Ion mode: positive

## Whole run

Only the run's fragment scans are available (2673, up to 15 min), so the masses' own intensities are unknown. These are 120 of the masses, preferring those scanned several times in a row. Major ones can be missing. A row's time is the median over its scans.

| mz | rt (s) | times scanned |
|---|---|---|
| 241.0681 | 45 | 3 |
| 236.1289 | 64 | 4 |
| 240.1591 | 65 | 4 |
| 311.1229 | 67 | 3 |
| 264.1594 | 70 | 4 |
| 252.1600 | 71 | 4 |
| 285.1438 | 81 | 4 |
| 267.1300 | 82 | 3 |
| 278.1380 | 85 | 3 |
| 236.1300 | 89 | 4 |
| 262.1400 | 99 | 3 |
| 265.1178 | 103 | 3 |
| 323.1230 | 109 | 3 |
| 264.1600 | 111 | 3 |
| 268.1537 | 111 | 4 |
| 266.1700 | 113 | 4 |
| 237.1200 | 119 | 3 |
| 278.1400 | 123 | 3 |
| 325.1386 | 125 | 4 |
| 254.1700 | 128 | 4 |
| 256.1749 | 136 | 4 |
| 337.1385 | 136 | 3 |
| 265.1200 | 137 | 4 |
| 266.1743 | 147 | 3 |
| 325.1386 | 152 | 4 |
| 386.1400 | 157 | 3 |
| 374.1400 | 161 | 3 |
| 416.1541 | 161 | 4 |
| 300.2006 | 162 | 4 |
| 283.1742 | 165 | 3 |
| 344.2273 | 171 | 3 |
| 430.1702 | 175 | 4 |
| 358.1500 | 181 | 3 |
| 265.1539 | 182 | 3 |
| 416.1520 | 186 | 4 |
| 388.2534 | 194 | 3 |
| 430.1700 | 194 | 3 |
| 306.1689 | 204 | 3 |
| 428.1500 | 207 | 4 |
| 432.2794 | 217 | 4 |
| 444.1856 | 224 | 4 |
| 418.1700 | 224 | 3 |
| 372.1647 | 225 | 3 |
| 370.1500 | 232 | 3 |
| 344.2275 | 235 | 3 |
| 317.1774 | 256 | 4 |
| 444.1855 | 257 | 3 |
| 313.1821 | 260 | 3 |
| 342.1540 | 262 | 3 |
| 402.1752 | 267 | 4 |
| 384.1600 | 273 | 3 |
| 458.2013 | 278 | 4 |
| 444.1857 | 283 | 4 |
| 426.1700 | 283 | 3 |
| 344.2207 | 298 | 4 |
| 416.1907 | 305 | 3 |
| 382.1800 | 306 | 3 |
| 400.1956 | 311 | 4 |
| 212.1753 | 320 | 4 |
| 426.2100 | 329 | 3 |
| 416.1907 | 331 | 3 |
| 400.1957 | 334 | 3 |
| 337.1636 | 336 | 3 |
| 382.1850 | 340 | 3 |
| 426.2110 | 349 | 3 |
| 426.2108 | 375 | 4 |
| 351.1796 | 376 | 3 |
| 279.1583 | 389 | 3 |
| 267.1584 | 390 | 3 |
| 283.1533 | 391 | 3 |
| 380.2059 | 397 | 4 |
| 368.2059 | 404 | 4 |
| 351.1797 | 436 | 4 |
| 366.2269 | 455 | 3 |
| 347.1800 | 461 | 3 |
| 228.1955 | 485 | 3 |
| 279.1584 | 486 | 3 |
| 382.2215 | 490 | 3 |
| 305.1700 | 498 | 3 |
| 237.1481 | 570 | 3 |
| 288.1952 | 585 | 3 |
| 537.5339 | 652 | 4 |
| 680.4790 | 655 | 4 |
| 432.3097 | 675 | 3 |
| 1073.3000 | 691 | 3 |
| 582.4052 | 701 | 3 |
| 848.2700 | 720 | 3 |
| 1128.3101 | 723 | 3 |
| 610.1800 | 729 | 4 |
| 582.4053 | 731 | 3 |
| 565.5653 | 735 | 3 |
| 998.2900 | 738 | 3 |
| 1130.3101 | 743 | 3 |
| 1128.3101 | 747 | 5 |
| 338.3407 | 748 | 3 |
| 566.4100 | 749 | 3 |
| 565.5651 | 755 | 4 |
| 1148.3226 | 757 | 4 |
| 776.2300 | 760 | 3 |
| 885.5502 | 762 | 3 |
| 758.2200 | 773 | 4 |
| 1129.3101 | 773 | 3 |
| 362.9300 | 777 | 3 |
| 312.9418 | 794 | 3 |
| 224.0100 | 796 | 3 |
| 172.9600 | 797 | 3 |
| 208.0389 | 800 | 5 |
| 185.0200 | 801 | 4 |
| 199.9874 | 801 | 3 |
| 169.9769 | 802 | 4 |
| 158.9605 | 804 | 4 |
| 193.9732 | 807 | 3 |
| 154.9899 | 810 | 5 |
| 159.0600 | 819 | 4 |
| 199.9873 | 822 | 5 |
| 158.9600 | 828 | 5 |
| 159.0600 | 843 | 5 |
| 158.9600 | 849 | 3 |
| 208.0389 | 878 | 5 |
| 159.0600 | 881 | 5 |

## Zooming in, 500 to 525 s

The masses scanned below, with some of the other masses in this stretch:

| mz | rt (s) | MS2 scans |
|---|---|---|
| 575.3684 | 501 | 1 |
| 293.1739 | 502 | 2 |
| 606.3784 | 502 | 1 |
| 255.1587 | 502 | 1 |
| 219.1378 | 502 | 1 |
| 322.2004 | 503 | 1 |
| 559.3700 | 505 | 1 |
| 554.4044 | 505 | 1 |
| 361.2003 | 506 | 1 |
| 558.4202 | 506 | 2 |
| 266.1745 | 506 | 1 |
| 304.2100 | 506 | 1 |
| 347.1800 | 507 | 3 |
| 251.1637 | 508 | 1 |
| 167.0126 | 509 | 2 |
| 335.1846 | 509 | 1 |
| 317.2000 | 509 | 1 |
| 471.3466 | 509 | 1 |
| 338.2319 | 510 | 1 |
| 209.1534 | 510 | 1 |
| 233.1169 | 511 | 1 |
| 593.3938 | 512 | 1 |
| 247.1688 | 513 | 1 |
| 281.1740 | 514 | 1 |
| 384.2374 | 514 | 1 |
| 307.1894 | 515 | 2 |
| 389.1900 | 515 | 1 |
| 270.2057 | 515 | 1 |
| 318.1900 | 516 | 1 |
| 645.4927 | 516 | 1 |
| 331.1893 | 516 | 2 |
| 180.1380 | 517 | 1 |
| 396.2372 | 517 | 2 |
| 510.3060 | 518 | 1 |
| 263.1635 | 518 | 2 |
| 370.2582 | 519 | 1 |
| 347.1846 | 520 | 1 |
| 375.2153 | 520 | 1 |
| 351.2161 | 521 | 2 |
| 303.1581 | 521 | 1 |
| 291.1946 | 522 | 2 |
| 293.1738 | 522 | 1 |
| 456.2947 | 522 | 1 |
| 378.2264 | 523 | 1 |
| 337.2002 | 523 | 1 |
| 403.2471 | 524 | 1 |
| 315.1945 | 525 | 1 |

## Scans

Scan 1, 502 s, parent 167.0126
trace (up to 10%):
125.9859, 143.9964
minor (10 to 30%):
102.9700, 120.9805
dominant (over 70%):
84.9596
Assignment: Likely inorganic or metal-containing ion.

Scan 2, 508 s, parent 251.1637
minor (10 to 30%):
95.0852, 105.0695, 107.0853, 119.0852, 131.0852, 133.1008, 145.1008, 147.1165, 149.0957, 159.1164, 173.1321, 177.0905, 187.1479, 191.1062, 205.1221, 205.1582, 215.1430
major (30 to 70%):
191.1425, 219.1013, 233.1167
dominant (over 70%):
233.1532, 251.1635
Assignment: Ion C15H23O3+, likely [M+H]+ of C15H22O3; structure open.
Fragment ions:
- 95.0852 = C7H11+
- 105.0695 = C8H9+
- 107.0853 = C8H11+
- 119.0852 = C9H11+
- 131.0852 = C10H11+
- 147.1165 = C11H15+
- 149.0957 = C10H13O+
- 159.1164 = C12H15+ (loss of C3H8O3)
- 173.1321 = C13H17+ (loss of C2H6O3)
- 177.0905 = C11H13O2+ (loss of C4H10O)
- 187.1479 = C14H19+ (loss of CH2O2 + H2O)
- 191.1062 = C12H15O2+ (loss of C3H8O)
- 191.1425 = C13H19O+ (loss of C2H4O2)
- 205.1221 = C13H17O2+ (loss of C2H6O)
- 205.1582 = C14H21O+ (loss of CH2O2)
- 215.1430 = C15H19O+ (loss of 2 H2O)
- 233.1532 = C15H21O2+ (loss of H2O)
- 251.1635 = precursor

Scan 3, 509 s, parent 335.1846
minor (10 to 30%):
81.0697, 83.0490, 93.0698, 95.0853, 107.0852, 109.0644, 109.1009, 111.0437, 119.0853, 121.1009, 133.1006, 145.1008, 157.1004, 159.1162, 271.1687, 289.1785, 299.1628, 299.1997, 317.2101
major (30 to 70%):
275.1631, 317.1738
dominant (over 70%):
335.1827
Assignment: Ion C19H27O5+, likely [M+H]+ of C19H26O5; structure open.
Fragment ions:
- 81.0697 = C6H9+
- 83.0490 = C5H7O+
- 93.0698 = C7H9+
- 95.0853 = C7H11+
- 107.0852 = C8H11+
- 109.0644 = C7H9O+
- 109.1009 = C8H13+
- 111.0437 = C6H7O2+
- 119.0853 = C9H11+
- 157.1004 = C12H13+
- 159.1162 = C12H15+
- 271.1687 = C18H23O2+ (loss of CH2O2 + H2O)
- 275.1631 = C17H23O3+ (loss of C2H4O2)
- 289.1785 = C18H25O3+ (loss of CH2O2)
- 299.1628 = C19H23O3+ (loss of 2 H2O)
- 317.1738 = C19H25O4+ (loss of H2O)
- 335.1827 = precursor

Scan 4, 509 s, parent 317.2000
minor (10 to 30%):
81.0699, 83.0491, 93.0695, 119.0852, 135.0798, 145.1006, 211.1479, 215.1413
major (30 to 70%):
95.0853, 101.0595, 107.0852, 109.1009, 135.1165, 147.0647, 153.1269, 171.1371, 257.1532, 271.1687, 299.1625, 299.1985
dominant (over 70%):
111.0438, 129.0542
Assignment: Low-mass fragments fit 153.1269 C10H17O+, 135.1165 C10H15+, 119.0852 C9H11+, 111.0438 C6H7O2+, 109.1009 C8H13+, 107.0852 C8H11+, 101.0595 C5H9O2+, 95.0853 C7H11+, 93.0695 C7H9+, 83.0491 C5H7O+, 81.0699 C6H9+.

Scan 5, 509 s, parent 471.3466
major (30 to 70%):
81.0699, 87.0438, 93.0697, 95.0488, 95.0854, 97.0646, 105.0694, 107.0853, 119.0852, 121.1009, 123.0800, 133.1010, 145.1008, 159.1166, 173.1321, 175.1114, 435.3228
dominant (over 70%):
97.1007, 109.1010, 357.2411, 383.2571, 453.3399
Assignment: Ion C30H47O4+, likely [M+H]+ of C30H46O4; structure open.
Fragment ions:
- 81.0699 = C6H9+
- 87.0438 = C4H7O2+
- 93.0697 = C7H9+
- 95.0488 = C6H7O+
- 95.0854 = C7H11+
- 97.0646 = C6H9O+
- 97.1007 = C7H13+
- 105.0694 = C8H9+
- 107.0853 = C8H11+
- 109.1010 = C8H13+
- 119.0852 = C9H11+
- 123.0800 = C8H11O+
- 159.1166 = C12H15+
- 173.1321 = C13H17+
- 175.1114 = C12H15O+
- 357.2411 = C23H33O3+
- 383.2571 = C25H35O3+ (loss of C5H12O)
- 435.3228 = C30H43O2+ (loss of 2 H2O)

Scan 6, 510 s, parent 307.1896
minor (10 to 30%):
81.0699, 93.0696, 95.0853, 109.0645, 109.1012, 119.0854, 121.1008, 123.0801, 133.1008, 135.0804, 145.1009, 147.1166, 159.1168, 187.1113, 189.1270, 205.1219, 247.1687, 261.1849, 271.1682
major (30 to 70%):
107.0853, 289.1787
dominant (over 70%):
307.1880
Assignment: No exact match. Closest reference: 12,15-dihydroxy-7-methyl-8-oxabicyclo[11.3.0]hexadeca-2,10-dien-9-one, CC1CCCC=CC2CC(O)CC2C(O)C=CC(=O)O1 ([M+H-H2O]+ 263.1642), shifted by +44.0262 (+C2H4O). 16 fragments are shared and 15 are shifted. Ion formula C18H27O4+. The link is tentative.
Fragment ions:
- 81.0699 = C6H9+
- 93.0696 = C7H9+
- 95.0853 = C7H11+
- 107.0853 = C8H11+
- 109.0645 = C7H9O+
- 109.1012 = C8H13+
- 119.0854 = C9H11+
- 123.0801 = C8H11O+
- 135.0804 = C9H11O+
- 147.1166 = C11H15+
- 159.1168 = C12H15+
- 187.1113 = C13H15O+
- 189.1270 = C13H17O+
- 261.1849 = C17H25O2+ (loss of CH2O2)
- 271.1682 = C18H23O2+ (loss of 2 H2O)
- 289.1787 = C18H25O3+ (loss of H2O)
- 307.1880 = precursor

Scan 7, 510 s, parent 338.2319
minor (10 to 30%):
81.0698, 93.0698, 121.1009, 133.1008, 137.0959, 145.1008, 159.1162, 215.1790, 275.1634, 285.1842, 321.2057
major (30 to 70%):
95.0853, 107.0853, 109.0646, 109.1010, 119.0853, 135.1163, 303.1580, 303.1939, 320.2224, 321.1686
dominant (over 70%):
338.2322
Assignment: Composition C19H32NO4+; not identified further.
Fragment ions:
- 81.0698 = C6H9+
- 93.0698 = C7H9+
- 95.0853 = C7H11+
- 107.0853 = C8H11+
- 109.0646 = C7H9O+
- 109.1010 = C8H13+
- 119.0853 = C9H11+
- 135.1163 = C10H15+
- 137.0959 = C9H13O+
- 159.1162 = C12H15+
- 215.1790 = C16H23+
- 275.1634 = C17H23O3+
- 285.1842 = C19H25O2+ (loss of 2 H2O + NH3)
- 303.1939 = C19H27O3+ (loss of H2O + NH3)
- 320.2224 = C19H30NO3+ (loss of H2O)
- 321.2057 = C19H29O4+ (loss of NH3)
- 338.2322 = precursor

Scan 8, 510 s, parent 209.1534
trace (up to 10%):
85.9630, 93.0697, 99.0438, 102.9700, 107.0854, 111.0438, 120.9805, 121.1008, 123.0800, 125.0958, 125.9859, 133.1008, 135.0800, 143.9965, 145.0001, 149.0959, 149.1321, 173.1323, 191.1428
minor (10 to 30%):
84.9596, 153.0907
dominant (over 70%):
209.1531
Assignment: Composition C13H21O2+; not identified further. A better scan would help confirm this.
Fragment ions:
- 93.0697 = C7H9+
- 99.0438 = C5H7O2+
- 107.0854 = C8H11+
- 111.0438 = C6H7O2+ (loss of C7H14)
- 123.0800 = C8H11O+ (loss of C5H10O)
- 125.0958 = C8H13O+ (loss of C5H8O)
- 135.0800 = C9H11O+ (loss of C4H10O)
- 149.0959 = C10H13O+ (loss of C3H8O)
- 149.1321 = C11H17+ (loss of C2H4O2)
- 153.0907 = C9H13O2+ (loss of C4H8)
- 173.1323 = C13H17+ (loss of 2 H2O)
- 191.1428 = C13H19O+ (loss of H2O)
- 209.1531 = precursor

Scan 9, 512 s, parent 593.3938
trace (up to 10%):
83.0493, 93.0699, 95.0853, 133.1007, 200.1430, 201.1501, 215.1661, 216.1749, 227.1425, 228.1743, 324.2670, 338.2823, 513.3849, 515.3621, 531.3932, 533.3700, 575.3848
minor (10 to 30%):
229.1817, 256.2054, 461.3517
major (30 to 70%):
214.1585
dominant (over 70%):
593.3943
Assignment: Formula candidates: C36H53N2O5+ 0.86. Assuming C36H53N2O5+: fragments: 575.3848 C36H51N2O4+, 531.3932 C35H51N2O2+, 513.3849 C35H49N2O+, 461.3517 C31H45N2O+, 324.2670 C23H34N+, 256.2054 C18H26N+, 228.1743 C16H22N+, 216.1749 C15H22N+, 214.1585 C15H20N+, 200.1430 C14H18N+, 83.0493 C5H7O+. Mass differences fit H2O to 575.3848, C5H8O4 to 461.3517.

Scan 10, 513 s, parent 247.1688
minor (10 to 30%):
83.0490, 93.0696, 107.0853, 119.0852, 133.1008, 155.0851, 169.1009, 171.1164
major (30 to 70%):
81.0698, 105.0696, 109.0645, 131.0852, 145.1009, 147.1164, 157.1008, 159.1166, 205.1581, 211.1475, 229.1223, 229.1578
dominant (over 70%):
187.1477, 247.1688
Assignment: Composition C16H23O2+; not identified further.
Fragment ions:
- 81.0698 = C6H9+
- 83.0490 = C5H7O+
- 93.0696 = C7H9+
- 105.0696 = C8H9+
- 107.0853 = C8H11+
- 109.0645 = C7H9O+
- 119.0852 = C9H11+
- 131.0852 = C10H11+
- 147.1164 = C11H15+
- 157.1008 = C12H13+ (loss of C4H10O2)
- 159.1166 = C12H15+ (loss of C4H8O2)
- 169.1009 = C13H13+
- 171.1164 = C13H15+ (loss of C3H8O2)
- 187.1477 = C14H19+ (loss of C2H4O2)
- 205.1581 = C14H21O+ (loss of C2H2O)
- 211.1475 = C16H19+ (loss of 2 H2O)
- 229.1578 = C16H21O+ (loss of H2O)
- 247.1688 = precursor

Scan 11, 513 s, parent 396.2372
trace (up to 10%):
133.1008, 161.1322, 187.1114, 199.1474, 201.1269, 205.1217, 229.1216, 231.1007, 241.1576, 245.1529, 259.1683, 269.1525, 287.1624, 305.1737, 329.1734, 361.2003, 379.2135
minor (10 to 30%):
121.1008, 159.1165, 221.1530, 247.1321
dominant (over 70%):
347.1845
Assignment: Ion C21H34NO6+, likely [M+NH4]+ of C21H30O6; structure open.
Fragment ions:
- 159.1165 = C12H15+
- 161.1322 = C12H17+
- 201.1269 = C14H17O+
- 205.1217 = C13H17O2+
- 221.1530 = C14H21O2+
- 245.1529 = C16H21O2+
- 247.1321 = C15H19O3+
- 259.1683 = C17H23O2+
- 269.1525 = C18H21O2+
- 287.1624 = C18H23O3+
- 329.1734 = C20H25O4+
- 347.1845 = C20H27O5+
- 361.2003 = C21H29O5+ (loss of H2O + NH3)

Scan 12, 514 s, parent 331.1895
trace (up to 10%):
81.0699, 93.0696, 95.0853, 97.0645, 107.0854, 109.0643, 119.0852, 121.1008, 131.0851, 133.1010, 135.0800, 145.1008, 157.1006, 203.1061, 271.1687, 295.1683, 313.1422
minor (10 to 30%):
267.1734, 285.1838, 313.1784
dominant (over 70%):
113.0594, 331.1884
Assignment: Composition C20H27O4+; not identified further.
Fragment ions:
- 81.0699 = C6H9+
- 93.0696 = C7H9+
- 95.0853 = C7H11+
- 97.0645 = C6H9O+
- 107.0854 = C8H11+
- 109.0643 = C7H9O+
- 113.0594 = C6H9O2+
- 119.0852 = C9H11+
- 131.0851 = C10H11+
- 135.0800 = C9H11O+
- 157.1006 = C12H13+
- 203.1061 = C13H15O2+
- 267.1734 = C19H23O+ (loss of CH2O2 + H2O)
- 271.1687 = C18H23O2+ (loss of C2H4O2)
- 285.1838 = C19H25O2+ (loss of CH2O2)
- 295.1683 = C20H23O2+ (loss of 2 H2O)
- 313.1784 = C20H25O3+ (loss of H2O)
- 331.1884 = precursor

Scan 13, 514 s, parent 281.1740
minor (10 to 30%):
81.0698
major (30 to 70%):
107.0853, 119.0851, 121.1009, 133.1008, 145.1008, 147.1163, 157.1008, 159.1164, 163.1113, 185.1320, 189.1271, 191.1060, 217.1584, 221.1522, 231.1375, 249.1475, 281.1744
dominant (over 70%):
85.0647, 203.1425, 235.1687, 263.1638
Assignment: Composition C16H25O4+; not identified further.
Fragment ions:
- 81.0698 = C6H9+
- 85.0647 = C5H9O+
- 107.0853 = C8H11+
- 119.0851 = C9H11+
- 147.1163 = C11H15+
- 159.1164 = C12H15+
- 163.1113 = C11H15O+
- 185.1320 = C14H17+
- 189.1271 = C13H17O+ (loss of C3H8O3)
- 191.1060 = C12H15O2+ (loss of C4H10O2)
- 203.1425 = C14H19O+ (loss of C2H6O3)
- 217.1584 = C15H21O+ (loss of CH2O2 + H2O)
- 221.1522 = C14H21O2+ (loss of C2H4O2)
- 231.1375 = C15H19O2+
- 235.1687 = C15H23O2+ (loss of CH2O2)
- 249.1475 = C15H21O3+ (loss of CH4O)
- 263.1638 = C16H23O3+ (loss of H2O)
- 281.1744 = precursor

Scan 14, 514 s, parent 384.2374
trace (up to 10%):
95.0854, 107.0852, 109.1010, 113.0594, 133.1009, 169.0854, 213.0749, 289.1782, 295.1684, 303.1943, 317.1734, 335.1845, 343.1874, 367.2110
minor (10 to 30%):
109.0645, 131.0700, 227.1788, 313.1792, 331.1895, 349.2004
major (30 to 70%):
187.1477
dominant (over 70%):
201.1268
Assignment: Ion C20H34NO6+, likely [M+NH4]+ of C20H30O6; structure open.
Fragment ions:
- 95.0854 = C7H11+
- 107.0852 = C8H11+
- 109.0645 = C7H9O+
- 109.1010 = C8H13+
- 113.0594 = C6H9O2+
- 131.0700 = C6H11O3+
- 169.0854 = C9H13O3+
- 187.1477 = C14H19+
- 201.1268 = C14H17O+
- 213.0749 = C10H13O5+
- 227.1788 = C17H23+
- 289.1782 = C18H25O3+
- 295.1684 = C20H23O2+
- 303.1943 = C19H27O3+
- 313.1792 = C20H25O3+
- 317.1734 = C19H25O4+
- 331.1895 = C20H27O4+ (loss of 2 H2O + NH3)
- 335.1845 = C19H27O5+
- 349.2004 = C20H29O5+ (loss of H2O + NH3)
- 367.2110 = C20H31O6+ (loss of NH3)

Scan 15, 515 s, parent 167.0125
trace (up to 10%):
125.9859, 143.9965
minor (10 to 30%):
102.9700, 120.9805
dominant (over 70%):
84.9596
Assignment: Likely inorganic or metal-containing ion.

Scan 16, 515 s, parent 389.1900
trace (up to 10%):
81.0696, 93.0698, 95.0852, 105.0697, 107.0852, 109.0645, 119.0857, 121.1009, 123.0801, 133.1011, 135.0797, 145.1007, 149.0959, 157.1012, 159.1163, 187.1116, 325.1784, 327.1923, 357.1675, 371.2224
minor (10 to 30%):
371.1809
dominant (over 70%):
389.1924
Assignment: Tentative composition C20H30NaO6+.
Fragment ions:
- 81.0696 = C6H9+
- 93.0698 = C7H9+
- 95.0852 = C7H11+
- 105.0697 = C8H9+
- 107.0852 = C8H11+
- 109.0645 = C7H9O+
- 119.0857 = C9H11+
- 123.0801 = C8H11O+
- 135.0797 = C9H11O+
- 149.0959 = C10H13O+
- 157.1012 = C12H13+
- 159.1163 = C12H15+
- 187.1116 = C13H15O+
- 327.1923 = C19H28NaO3+ (loss of CH2O3)
- 357.1675 = C19H26NaO5+ (loss of CH4O)
- 371.1809 = C20H28NaO5+ (loss of H2O)
- 389.1924 = precursor

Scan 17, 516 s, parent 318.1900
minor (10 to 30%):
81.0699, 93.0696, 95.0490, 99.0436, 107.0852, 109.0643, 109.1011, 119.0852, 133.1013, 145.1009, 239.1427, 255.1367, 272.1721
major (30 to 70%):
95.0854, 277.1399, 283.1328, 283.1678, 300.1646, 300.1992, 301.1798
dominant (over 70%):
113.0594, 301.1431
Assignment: Composition C15H28NO6+; not identified further. A better scan would help confirm this.

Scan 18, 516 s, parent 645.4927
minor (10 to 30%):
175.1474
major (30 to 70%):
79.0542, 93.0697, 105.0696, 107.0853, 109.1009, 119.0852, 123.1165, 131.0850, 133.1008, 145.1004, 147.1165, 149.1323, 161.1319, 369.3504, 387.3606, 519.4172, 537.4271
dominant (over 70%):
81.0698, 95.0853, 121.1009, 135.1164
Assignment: Tentative composition C36H69O9+. Another ion of the same compound would help confirm this.
Fragment ions:
- 79.0542 = C6H7+
- 81.0698 = C6H9+
- 93.0697 = C7H9+
- 95.0853 = C7H11+
- 105.0696 = C8H9+
- 107.0853 = C8H11+
- 109.1009 = C8H13+
- 119.0852 = C9H11+
- 123.1165 = C9H15+
- 131.0850 = C10H11+
- 135.1164 = C10H15+
- 147.1165 = C11H15+
- 149.1323 = C11H17+
- 161.1319 = C12H17+
- 175.1474 = C13H19+

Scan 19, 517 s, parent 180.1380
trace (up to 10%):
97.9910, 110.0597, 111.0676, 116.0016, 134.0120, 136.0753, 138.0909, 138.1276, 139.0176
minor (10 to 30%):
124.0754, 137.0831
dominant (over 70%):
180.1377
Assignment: Composition C11H18NO+; not identified further.
Fragment ions:
- 110.0597 = C6H8NO+ (loss of C5H10)
- 124.0754 = C7H10NO+ (loss of C4H8)
- 136.0753 = C8H10NO+ (loss of C3H8)
- 137.0831 = C8H11NO+•
- 138.0909 = C8H12NO+ (loss of C3H6)
- 180.1377 = precursor

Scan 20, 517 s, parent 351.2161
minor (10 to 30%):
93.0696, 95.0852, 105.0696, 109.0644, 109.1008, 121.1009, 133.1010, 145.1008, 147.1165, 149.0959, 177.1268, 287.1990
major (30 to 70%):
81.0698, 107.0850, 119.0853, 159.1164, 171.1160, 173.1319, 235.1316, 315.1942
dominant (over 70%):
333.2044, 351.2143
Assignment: Composition C20H31O5+; not identified further.
Fragment ions:
- 81.0698 = C6H9+
- 93.0696 = C7H9+
- 95.0852 = C7H11+
- 105.0696 = C8H9+
- 107.0850 = C8H11+
- 109.0644 = C7H9O+
- 109.1008 = C8H13+
- 119.0853 = C9H11+
- 147.1165 = C11H15+
- 149.0959 = C10H13O+
- 159.1164 = C12H15+
- 171.1160 = C13H15+
- 173.1319 = C13H17+
- 177.1268 = C12H17O+
- 235.1316 = C14H19O3+
- 287.1990 = C19H27O2+ (loss of CH2O2 + H2O)
- 315.1942 = C20H27O3+ (loss of 2 H2O)
- 333.2044 = C20H29O4+ (loss of H2O)
- 351.2143 = precursor

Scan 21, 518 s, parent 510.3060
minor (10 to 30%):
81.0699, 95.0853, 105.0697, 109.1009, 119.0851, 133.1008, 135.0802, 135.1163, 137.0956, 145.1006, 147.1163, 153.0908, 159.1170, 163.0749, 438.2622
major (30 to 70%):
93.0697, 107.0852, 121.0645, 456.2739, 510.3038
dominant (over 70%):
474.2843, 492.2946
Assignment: Ion C27H44NO8+, likely [M+H]+ of C27H43NO8; structure open.
Fragment ions:
- 81.0699 = C6H9+
- 93.0697 = C7H9+
- 95.0853 = C7H11+
- 105.0697 = C8H9+
- 107.0852 = C8H11+
- 109.1009 = C8H13+
- 119.0851 = C9H11+
- 121.0645 = C8H9O+
- 135.0802 = C9H11O+
- 135.1163 = C10H15+
- 137.0956 = C9H13O+
- 147.1163 = C11H15+
- 153.0908 = C9H13O2+
- 159.1170 = C12H15+
- 163.0749 = C10H11O2+
- 438.2622 = C27H36NO4+
- 456.2739 = C27H38NO5+ (loss of 3 H2O)
- 474.2843 = C27H40NO6+ (loss of 2 H2O)
- 492.2946 = C27H42NO7+ (loss of H2O)
- 510.3038 = precursor

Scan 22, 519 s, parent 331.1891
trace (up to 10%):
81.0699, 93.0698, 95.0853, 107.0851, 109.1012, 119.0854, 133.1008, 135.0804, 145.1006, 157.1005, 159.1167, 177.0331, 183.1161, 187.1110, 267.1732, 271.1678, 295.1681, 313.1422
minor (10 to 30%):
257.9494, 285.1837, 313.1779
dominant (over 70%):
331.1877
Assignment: Composition C20H27O4+; not identified further.
Fragment ions:
- 81.0699 = C6H9+
- 93.0698 = C7H9+
- 95.0853 = C7H11+
- 107.0851 = C8H11+
- 109.1012 = C8H13+
- 119.0854 = C9H11+
- 135.0804 = C9H11O+
- 157.1005 = C12H13+
- 159.1167 = C12H15+
- 183.1161 = C14H15+
- 187.1110 = C13H15O+
- 267.1732 = C19H23O+ (loss of CH2O2 + H2O)
- 271.1678 = C18H23O2+ (loss of C2H4O2)
- 285.1837 = C19H25O2+ (loss of CH2O2)
- 295.1681 = C20H23O2+ (loss of 2 H2O)
- 313.1779 = C20H25O3+ (loss of H2O)
- 331.1877 = precursor

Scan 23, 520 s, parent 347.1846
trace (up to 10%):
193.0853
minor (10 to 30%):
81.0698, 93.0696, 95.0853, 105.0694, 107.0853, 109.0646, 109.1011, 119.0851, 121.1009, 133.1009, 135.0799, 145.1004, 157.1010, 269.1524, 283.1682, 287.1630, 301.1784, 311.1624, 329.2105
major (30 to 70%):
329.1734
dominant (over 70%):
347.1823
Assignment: Composition C20H27O5+; not identified further.
Fragment ions:
- 81.0698 = C6H9+
- 93.0696 = C7H9+
- 95.0853 = C7H11+
- 105.0694 = C8H9+
- 107.0853 = C8H11+
- 109.0646 = C7H9O+
- 109.1011 = C8H13+
- 119.0851 = C9H11+
- 135.0799 = C9H11O+
- 157.1010 = C12H13+
- 193.0853 = C11H13O3+
- 269.1524 = C18H21O2+ (loss of C2H6O3)
- 283.1682 = C19H23O2+ (loss of CH2O2 + H2O)
- 287.1630 = C18H23O3+ (loss of C2H4O2)
- 301.1784 = C19H25O3+ (loss of CH2O2)
- 311.1624 = C20H23O3+ (loss of 2 H2O)
- 329.1734 = C20H25O4+ (loss of H2O)
- 347.1823 = precursor

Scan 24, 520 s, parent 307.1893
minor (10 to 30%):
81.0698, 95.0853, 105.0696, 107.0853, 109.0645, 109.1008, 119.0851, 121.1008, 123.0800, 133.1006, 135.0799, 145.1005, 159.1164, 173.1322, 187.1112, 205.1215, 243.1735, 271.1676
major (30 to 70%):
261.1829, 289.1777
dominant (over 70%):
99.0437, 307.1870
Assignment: Mass differences fit H2O to 289.1777, 2 H2O to 271.1676, CH2O2 to 261.1829, CH2O2 + H2O to 243.1735. Low-mass fragments fit 173.1322 C13H17+, 159.1164 C12H15+, 135.0799 C9H11O+, 123.0800 C8H11O+, 119.0851 C9H11+, 109.1008 C8H13+, 109.0645 C7H9O+, 107.0853 C8H11+, 105.0696 C8H9+, 99.0437 C5H7O2+, 95.0853 C7H11+, 81.0698 C6H9+.

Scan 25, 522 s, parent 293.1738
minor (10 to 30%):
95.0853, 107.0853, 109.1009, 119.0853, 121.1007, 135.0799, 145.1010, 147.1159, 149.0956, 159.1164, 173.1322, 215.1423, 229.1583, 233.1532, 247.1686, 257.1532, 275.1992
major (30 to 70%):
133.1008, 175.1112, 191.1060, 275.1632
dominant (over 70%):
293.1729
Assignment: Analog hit: Dihydroartemisinin | CC1CCC2C(C)C(O)OC3OC4(C)CCC1C32OO4 | [M+H-H2O]+ | delta +26.0157 | +C2H2. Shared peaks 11, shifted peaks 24. That gives C17H25O4+. The formula is firmer than the structure.
Fragment ions:
- 95.0853 = C7H11+
- 107.0853 = C8H11+
- 119.0853 = C9H11+
- 135.0799 = C9H11O+
- 147.1159 = C11H15+
- 149.0956 = C10H13O+
- 159.1164 = C12H15+
- 173.1322 = C13H17+
- 175.1112 = C12H15O+
- 191.1060 = C12H15O2+
- 215.1423 = C15H19O+ (loss of C2H6O3)
- 229.1583 = C16H21O+ (loss of CH2O2 + H2O)
- 233.1532 = C15H21O2+ (loss of C2H4O2)
- 247.1686 = C16H23O2+ (loss of CH2O2)
- 257.1532 = C17H21O2+ (loss of 2 H2O)
- 275.1632 = C17H23O3+ (loss of H2O)
- 293.1729 = precursor

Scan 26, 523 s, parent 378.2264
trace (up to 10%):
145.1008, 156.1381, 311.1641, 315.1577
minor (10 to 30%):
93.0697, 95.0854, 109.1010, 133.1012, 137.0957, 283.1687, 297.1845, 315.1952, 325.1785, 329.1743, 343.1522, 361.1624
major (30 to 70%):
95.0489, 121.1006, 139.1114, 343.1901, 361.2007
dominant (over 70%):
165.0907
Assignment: Composition C21H32NO5+; not identified further.
Fragment ions:
- 93.0697 = C7H9+
- 95.0489 = C6H7O+
- 95.0854 = C7H11+
- 109.1010 = C8H13+
- 137.0957 = C9H13O+
- 139.1114 = C9H15O+
- 156.1381 = C9H18NO+
- 165.0907 = C10H13O2+
- 283.1687 = C19H23O2+
- 297.1845 = C20H25O2+
- 311.1641 = C20H23O3+
- 315.1577 = C19H23O4+
- 315.1952 = C20H27O3+ (loss of CH5NO2)
- 325.1785 = C21H25O3+ (loss of 2 H2O + NH3)
- 329.1743 = C20H25O4+
- 343.1901 = C21H27O4+ (loss of H2O + NH3)
- 361.2007 = C21H29O5+ (loss of NH3)

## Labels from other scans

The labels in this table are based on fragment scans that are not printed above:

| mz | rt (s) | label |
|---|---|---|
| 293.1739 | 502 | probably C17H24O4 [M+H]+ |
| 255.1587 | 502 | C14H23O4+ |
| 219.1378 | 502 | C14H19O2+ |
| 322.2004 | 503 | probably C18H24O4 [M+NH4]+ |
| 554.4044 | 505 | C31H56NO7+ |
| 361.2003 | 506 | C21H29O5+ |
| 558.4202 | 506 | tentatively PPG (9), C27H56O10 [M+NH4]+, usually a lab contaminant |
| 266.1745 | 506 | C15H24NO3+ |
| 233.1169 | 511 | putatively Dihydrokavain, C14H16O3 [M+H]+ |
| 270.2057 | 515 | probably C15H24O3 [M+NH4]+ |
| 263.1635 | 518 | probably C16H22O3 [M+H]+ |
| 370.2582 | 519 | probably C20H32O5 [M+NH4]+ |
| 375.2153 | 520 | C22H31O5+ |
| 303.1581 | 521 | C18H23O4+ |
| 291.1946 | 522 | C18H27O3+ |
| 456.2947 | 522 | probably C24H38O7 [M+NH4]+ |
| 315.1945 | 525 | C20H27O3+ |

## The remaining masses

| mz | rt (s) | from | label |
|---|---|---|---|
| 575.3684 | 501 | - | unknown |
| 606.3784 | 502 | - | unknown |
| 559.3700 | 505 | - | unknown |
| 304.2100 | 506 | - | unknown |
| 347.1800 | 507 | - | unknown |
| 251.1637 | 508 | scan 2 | probably C15H22O3 [M+H]+ |
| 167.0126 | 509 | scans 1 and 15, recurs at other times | probably an inorganic or metal-containing ion (perhaps background, or a peak's tail) |
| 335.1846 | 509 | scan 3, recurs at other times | probably C19H26O5 [M+H]+ (perhaps background, or a peak's tail) |
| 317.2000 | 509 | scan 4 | unknown |
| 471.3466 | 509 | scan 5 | probably C30H46O4 [M+H]+ |
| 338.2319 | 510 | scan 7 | C19H32NO4+ |
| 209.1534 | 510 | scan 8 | probably C13H21O2+ |
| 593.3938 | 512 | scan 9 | unknown |
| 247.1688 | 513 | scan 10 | C16H23O2+ |
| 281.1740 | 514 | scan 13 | C16H25O4+ |
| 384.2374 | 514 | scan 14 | probably C20H30O6 [M+NH4]+ |
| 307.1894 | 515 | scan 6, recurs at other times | C18H27O4+ (perhaps background, or a peak's tail) |
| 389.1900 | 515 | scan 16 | tentatively C20H30NaO6+ |
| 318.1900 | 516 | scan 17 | probably C15H28NO6+ |
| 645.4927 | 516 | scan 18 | tentatively C36H69O9+ |
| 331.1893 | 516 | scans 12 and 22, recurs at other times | C20H27O4+ (perhaps background, or a peak's tail) |
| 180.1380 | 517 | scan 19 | C11H18NO+ |
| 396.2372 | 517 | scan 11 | probably C21H30O6 [M+NH4]+ |
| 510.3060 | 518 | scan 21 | probably C27H43NO8 [M+H]+ |
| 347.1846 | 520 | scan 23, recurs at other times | C20H27O5+ (perhaps background, or a peak's tail) |
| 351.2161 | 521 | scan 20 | C20H31O5+ |
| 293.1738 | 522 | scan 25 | C17H25O4+ |
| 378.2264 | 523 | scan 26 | C21H32NO5+ |
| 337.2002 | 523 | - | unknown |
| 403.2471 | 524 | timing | probably [M+H-2H2O]+ of the molecule that gives 456.2947 (C24H38O7) |

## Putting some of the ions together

- At 522 s, 2 masses probably come from one molecule, C24H38O7: 456.2947 [M+NH4]+ and 403.2471 [M+H-2H2O]+.